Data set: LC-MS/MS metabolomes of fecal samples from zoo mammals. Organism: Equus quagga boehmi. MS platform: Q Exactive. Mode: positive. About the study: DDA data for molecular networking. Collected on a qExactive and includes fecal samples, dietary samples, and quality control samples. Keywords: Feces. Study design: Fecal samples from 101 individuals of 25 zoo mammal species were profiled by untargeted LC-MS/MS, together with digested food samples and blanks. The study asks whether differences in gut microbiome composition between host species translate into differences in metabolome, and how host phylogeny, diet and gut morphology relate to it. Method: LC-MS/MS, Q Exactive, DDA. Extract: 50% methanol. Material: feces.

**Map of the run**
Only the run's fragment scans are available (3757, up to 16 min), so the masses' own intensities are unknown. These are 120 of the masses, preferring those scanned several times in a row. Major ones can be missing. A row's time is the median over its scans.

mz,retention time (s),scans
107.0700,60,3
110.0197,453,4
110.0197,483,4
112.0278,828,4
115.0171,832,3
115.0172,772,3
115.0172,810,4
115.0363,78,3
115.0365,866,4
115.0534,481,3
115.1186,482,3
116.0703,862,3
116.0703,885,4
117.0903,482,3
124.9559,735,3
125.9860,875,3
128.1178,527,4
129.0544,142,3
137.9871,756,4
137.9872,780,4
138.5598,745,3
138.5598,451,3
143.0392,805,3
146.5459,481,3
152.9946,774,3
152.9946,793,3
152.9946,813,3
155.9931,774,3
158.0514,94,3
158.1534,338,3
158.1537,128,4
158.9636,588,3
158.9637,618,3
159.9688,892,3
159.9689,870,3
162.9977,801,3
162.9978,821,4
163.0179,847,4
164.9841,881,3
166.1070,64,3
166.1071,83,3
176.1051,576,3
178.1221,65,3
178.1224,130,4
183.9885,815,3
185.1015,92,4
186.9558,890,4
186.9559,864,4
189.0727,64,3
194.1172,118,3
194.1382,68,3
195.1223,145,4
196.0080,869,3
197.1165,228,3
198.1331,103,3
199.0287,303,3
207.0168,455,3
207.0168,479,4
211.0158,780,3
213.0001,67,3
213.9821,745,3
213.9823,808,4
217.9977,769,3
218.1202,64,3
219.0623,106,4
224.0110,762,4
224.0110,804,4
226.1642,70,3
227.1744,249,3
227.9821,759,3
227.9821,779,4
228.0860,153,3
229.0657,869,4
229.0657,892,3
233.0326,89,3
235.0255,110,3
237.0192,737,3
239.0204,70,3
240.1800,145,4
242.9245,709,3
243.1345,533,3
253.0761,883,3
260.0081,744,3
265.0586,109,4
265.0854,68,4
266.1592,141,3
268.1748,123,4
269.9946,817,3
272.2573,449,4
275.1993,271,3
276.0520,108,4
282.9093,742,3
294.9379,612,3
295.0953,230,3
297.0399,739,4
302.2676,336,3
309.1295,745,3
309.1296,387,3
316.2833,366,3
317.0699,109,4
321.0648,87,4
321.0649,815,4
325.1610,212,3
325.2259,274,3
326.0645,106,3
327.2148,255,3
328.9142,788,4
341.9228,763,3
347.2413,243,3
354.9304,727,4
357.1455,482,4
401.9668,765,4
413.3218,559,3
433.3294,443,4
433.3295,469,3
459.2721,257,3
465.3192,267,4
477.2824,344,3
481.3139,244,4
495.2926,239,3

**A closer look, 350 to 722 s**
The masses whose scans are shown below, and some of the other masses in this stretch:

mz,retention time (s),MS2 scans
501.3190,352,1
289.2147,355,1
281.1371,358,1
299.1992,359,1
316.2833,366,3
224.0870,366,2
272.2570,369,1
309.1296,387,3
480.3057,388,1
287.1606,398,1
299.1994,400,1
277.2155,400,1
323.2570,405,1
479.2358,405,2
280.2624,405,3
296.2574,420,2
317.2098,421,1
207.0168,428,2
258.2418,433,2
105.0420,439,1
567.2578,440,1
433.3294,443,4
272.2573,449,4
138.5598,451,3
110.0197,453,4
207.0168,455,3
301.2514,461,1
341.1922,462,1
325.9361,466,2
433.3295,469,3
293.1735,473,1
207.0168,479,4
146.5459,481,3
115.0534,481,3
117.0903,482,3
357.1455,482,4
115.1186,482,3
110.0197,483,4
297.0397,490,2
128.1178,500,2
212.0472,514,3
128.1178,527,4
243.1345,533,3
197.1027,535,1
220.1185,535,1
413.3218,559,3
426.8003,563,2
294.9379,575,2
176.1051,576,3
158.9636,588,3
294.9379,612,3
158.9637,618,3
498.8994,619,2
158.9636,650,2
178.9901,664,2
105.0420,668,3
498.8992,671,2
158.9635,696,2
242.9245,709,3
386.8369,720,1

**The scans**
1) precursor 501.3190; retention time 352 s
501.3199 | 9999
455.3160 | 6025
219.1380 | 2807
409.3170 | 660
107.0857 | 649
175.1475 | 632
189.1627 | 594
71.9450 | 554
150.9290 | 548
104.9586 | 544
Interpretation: Assigned ions: 455.3160 C29H43O4+, 219.1380 C14H19O2+, 175.1475 C13H19+, 107.0857 C8H11+. Composition C30H45O6+; not identified further. (p = 0.99)

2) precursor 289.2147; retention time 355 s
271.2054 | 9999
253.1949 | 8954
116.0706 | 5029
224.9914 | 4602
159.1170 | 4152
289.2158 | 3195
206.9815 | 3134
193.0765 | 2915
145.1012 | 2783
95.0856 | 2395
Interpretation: Peaks explained: 271.2054 C19H27O+, 253.1949 C19H25+, 159.1170 C12H15+, 145.1012 C11H13+, 95.0856 C7H11+. Composition C19H29O2+; not identified further. (p = 0.94)

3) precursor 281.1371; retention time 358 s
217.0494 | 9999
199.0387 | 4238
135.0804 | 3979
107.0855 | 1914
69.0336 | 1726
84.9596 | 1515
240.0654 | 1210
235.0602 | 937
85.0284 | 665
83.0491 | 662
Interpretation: Fragments: 135.0804 C9H11O+, 107.0855 C8H11+. Composition C15H21O5+; not identified further. Some main peaks are unassigned, so the spectrum may be mixed.

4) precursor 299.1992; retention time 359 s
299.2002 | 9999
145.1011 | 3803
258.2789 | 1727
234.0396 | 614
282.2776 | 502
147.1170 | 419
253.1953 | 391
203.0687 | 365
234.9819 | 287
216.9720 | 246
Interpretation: Fragments: 253.1953 C19H25+, 147.1170 C11H15+, 145.1011 C11H13+. Composition C20H27O2+; not identified further. (p = 0.98).
Chance of each structure:
- CC(C)(O)c1ccc2c(c1)CCC1C(C)(C(=O)O)CCCC21C as [M+H-H2O]+, p=49%
- C=C(C)c1ccc2c(c1)CCC1C(C)(C(=O)O)CCCC21C as [M+H]+, p=9%
- CC(C)c1ccc2c(c1)C(O)CC1C(C)(C(=O)O)CCCC21C as [M+H-H2O]+, p=3%
- C=CCc1ccc2c(c1)CCC1C(C)(C(=O)O)CCCC21C as [M+H]+, p=3%
- not listed, p=36%

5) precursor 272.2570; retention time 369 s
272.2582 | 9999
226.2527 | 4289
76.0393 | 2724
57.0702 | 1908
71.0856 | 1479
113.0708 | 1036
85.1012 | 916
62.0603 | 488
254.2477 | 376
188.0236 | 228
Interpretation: The precursor loses CH2O2 (formic acid (or H2O + CO)) to 226.2527. Level 3: C16H33NO2 | [M+H]+ | C(C)CCCCCCCCCCCCNCC(=O)O or isomer Chain isomers are possible.

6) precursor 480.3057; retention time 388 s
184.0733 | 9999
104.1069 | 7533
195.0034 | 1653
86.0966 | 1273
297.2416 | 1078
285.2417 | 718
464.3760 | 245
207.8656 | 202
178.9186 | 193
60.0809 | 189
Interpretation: Peaks explained: 184.0733 C5H15NO4P+, 104.1069 C5H14NO+. Level 3: LPC 15:1 | C23H46NO7P | [M+H]+. The chain is known only by its carbons and double bonds.

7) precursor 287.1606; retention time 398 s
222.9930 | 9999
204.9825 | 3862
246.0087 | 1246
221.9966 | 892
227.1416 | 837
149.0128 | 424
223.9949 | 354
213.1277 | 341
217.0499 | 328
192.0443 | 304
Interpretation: Best ion formula, uncertain: C16H24NaO3+. This ion alone may not settle the call. Some main peaks are unassigned, so the spectrum may be mixed.

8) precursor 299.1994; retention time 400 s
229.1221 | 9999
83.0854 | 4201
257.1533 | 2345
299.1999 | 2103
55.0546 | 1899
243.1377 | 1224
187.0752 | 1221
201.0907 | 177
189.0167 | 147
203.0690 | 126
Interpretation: Assigned product ions: 229.1221 C15H17O2+, 83.0854 C6H11+. Composition C20H27O2+; not identified further. (p = 1.00)

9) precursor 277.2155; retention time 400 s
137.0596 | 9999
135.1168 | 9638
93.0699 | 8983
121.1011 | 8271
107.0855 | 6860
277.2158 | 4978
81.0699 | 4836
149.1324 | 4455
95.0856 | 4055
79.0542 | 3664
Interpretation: Assigned product ions: 137.0596 C8H9O2+, 135.1168 C10H15+. FA 18:3;O, C18H30O3, [M+H-H2O]+ (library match).

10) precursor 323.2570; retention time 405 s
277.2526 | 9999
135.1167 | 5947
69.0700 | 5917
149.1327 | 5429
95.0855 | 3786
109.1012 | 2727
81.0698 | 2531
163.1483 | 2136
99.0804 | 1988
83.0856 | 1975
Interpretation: Fragments: 277.2526 C19H33O+, 135.1167 C10H15+, 69.0700 C5H9+. Ion C20H35O3+, likely [M+H]+ of C20H34O3; structure open. (p = 0.86).
Chance of each structure for C20H34O3 [M+H]+:
- Imbricatolic Acid, C=C1CCC2C(C)(C(=O)O)CCCC2(C)C1CCC(C)CCO, p=13%
- not listed, p=87%

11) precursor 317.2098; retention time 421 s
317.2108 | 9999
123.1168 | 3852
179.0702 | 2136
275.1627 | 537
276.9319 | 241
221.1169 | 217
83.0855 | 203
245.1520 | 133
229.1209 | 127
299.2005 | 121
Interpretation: Fragment formulas: 179.0702 C10H11O3+, 123.1168 C9H15+. Composition C20H29O3+; not identified further. (p = 1.00)

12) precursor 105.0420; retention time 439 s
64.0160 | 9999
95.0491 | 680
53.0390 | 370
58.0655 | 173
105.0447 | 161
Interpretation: Composition C4H6N2Na+; not identified further. (p = 0.93)

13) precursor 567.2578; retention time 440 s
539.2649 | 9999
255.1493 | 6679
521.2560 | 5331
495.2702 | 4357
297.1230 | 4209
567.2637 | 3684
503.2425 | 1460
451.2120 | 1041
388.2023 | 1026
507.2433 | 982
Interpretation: Fragments: 539.2649 C32H35N4O4+, 521.2560 C32H33N4O3+, 503.2425 C32H31N4O2+, 451.2120 C28H27N4O2+, 297.1230 C17H17N2O3+, 255.1493 C16H19N2O+. Ion C33H35N4O5+, likely [M+H]+ of C33H34N4O5; structure open. (p = 0.94)

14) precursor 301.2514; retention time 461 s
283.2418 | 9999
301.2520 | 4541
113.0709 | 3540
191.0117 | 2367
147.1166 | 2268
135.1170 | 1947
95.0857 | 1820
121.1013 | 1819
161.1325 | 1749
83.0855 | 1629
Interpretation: Fragment formulas: 283.2418 C21H31+, 147.1166 C11H15+. Composition C21H33O+; not identified further. (p = 1.00).
Chance of each structure:
- CC(=O)C1CCC2C3CC=C4CCCCC4(C)C3CCC12C as [M+H]+, p=7%
- 3alpha-hydroxy-5alpha-pregnan-20-one, CC(=O)C1CCC2C3CCC4CC(O)CCC4(C)C3CCC12C as [M+H-H2O]+, p=5%
- not listed, p=88%

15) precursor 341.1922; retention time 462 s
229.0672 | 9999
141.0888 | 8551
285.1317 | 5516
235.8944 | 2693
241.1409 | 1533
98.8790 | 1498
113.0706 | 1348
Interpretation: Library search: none. No confident formula. Precursor loses C4H8 to 285.1317. Small ions: 113.0706 C5H9N2O+.

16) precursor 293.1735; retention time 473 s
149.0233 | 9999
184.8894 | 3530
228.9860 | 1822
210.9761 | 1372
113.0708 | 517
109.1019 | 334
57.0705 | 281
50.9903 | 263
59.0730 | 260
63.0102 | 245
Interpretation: Ion C17H25O4+, likely [M+H]+ of C17H24O4; structure open. (p = 0.96).
Chance of each structure for C17H24O4 [M+H]+:
- monoisononyl phthalate, CC(C)CCCCCCOC(=O)c1ccccc1C(=O)O, p=9%
- 2-nonoxycarbonylbenzoic acid, CCCCCCCCCOC(=O)c1ccccc1C(=O)O, p=5%
- not listed, p=86%

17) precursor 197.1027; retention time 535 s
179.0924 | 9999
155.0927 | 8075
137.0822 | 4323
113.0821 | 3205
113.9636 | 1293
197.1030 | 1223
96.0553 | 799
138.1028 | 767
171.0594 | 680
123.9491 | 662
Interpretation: Fragment formulas: 179.0924 C8H11N4O+, 155.0927 C6H11N4O+, 137.0822 C6H9N4+. Ion C8H13N4O2+, likely [M+H]+ of C8H12N4O2; structure open. (p = 0.97)

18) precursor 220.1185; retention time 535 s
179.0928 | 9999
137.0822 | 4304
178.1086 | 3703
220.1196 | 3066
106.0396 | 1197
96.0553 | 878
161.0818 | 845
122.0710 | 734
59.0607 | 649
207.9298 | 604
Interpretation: Assigned ions: 179.0928 C8H11N4O+, 178.1086 C8H12N5+, 137.0822 C6H9N4+, 106.0396 C5H4N3+. Composition C10H14N5O+; not identified further. (p = 0.99)

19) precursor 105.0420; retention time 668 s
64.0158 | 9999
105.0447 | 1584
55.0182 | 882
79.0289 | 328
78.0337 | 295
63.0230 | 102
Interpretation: Composition C4H6N2Na+; not identified further. (p = 0.94)

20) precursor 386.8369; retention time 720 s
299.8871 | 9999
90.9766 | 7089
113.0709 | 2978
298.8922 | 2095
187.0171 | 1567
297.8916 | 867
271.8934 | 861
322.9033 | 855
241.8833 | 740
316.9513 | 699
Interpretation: Reads as inorganic or metal-containing ion. (p = 0.65)

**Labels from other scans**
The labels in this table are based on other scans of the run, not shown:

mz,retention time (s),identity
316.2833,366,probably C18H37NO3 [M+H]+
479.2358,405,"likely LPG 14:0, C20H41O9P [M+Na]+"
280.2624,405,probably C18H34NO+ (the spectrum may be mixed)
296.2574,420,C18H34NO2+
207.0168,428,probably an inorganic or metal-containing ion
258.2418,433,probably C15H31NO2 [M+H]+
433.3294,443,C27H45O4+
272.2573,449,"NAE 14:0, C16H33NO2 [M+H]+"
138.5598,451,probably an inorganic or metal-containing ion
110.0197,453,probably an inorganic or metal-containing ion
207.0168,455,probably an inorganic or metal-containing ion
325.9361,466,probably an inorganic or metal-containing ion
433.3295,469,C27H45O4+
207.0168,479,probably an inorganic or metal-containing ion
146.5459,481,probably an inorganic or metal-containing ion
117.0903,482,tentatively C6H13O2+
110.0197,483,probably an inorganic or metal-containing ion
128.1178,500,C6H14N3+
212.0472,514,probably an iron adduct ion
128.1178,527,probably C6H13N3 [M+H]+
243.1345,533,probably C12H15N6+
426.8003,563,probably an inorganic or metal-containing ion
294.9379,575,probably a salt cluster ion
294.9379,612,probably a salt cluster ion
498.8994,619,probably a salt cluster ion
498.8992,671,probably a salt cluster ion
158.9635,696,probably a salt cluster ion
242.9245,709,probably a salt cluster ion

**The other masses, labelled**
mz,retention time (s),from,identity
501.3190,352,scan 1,C30H45O6+
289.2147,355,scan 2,C19H29O2+
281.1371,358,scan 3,probably C15H21O5+ (the spectrum may be mixed)
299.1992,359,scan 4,C20H27O2+
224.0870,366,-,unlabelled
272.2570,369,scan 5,"tentatively CCCCCCCCCCCCCCNCC(=O)O or an isomer, C16H33NO2 [M+H]+"
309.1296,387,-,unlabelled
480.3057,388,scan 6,"LPC 15:1, C23H46NO7P [M+H]+"
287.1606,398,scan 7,tentatively C16H24NaO3+ (the spectrum may be mixed)
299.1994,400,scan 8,C20H27O2+
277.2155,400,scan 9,"putatively FA 18:3;O, C18H30O3 [M+H-H2O]+"
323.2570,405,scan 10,probably C20H34O3 [M+H]+
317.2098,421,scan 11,C20H29O3+
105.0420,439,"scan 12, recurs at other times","C4H6N2Na+ (perhaps background, or a peak's tail)"
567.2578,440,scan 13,probably C33H34N4O5 [M+H]+
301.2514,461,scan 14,C21H33O+
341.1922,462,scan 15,unlabelled
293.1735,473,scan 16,probably C17H24O4 [M+H]+
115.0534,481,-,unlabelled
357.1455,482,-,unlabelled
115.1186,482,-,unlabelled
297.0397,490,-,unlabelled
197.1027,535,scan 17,probably C8H12N4O2 [M+H]+
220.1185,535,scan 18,C10H14N5O+
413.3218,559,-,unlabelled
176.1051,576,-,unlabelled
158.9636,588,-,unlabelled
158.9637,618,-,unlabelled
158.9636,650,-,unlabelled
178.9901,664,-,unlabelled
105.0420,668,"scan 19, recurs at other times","C4H6N2Na+ (perhaps background, or a peak's tail)"
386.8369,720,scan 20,probably an inorganic or metal-containing ion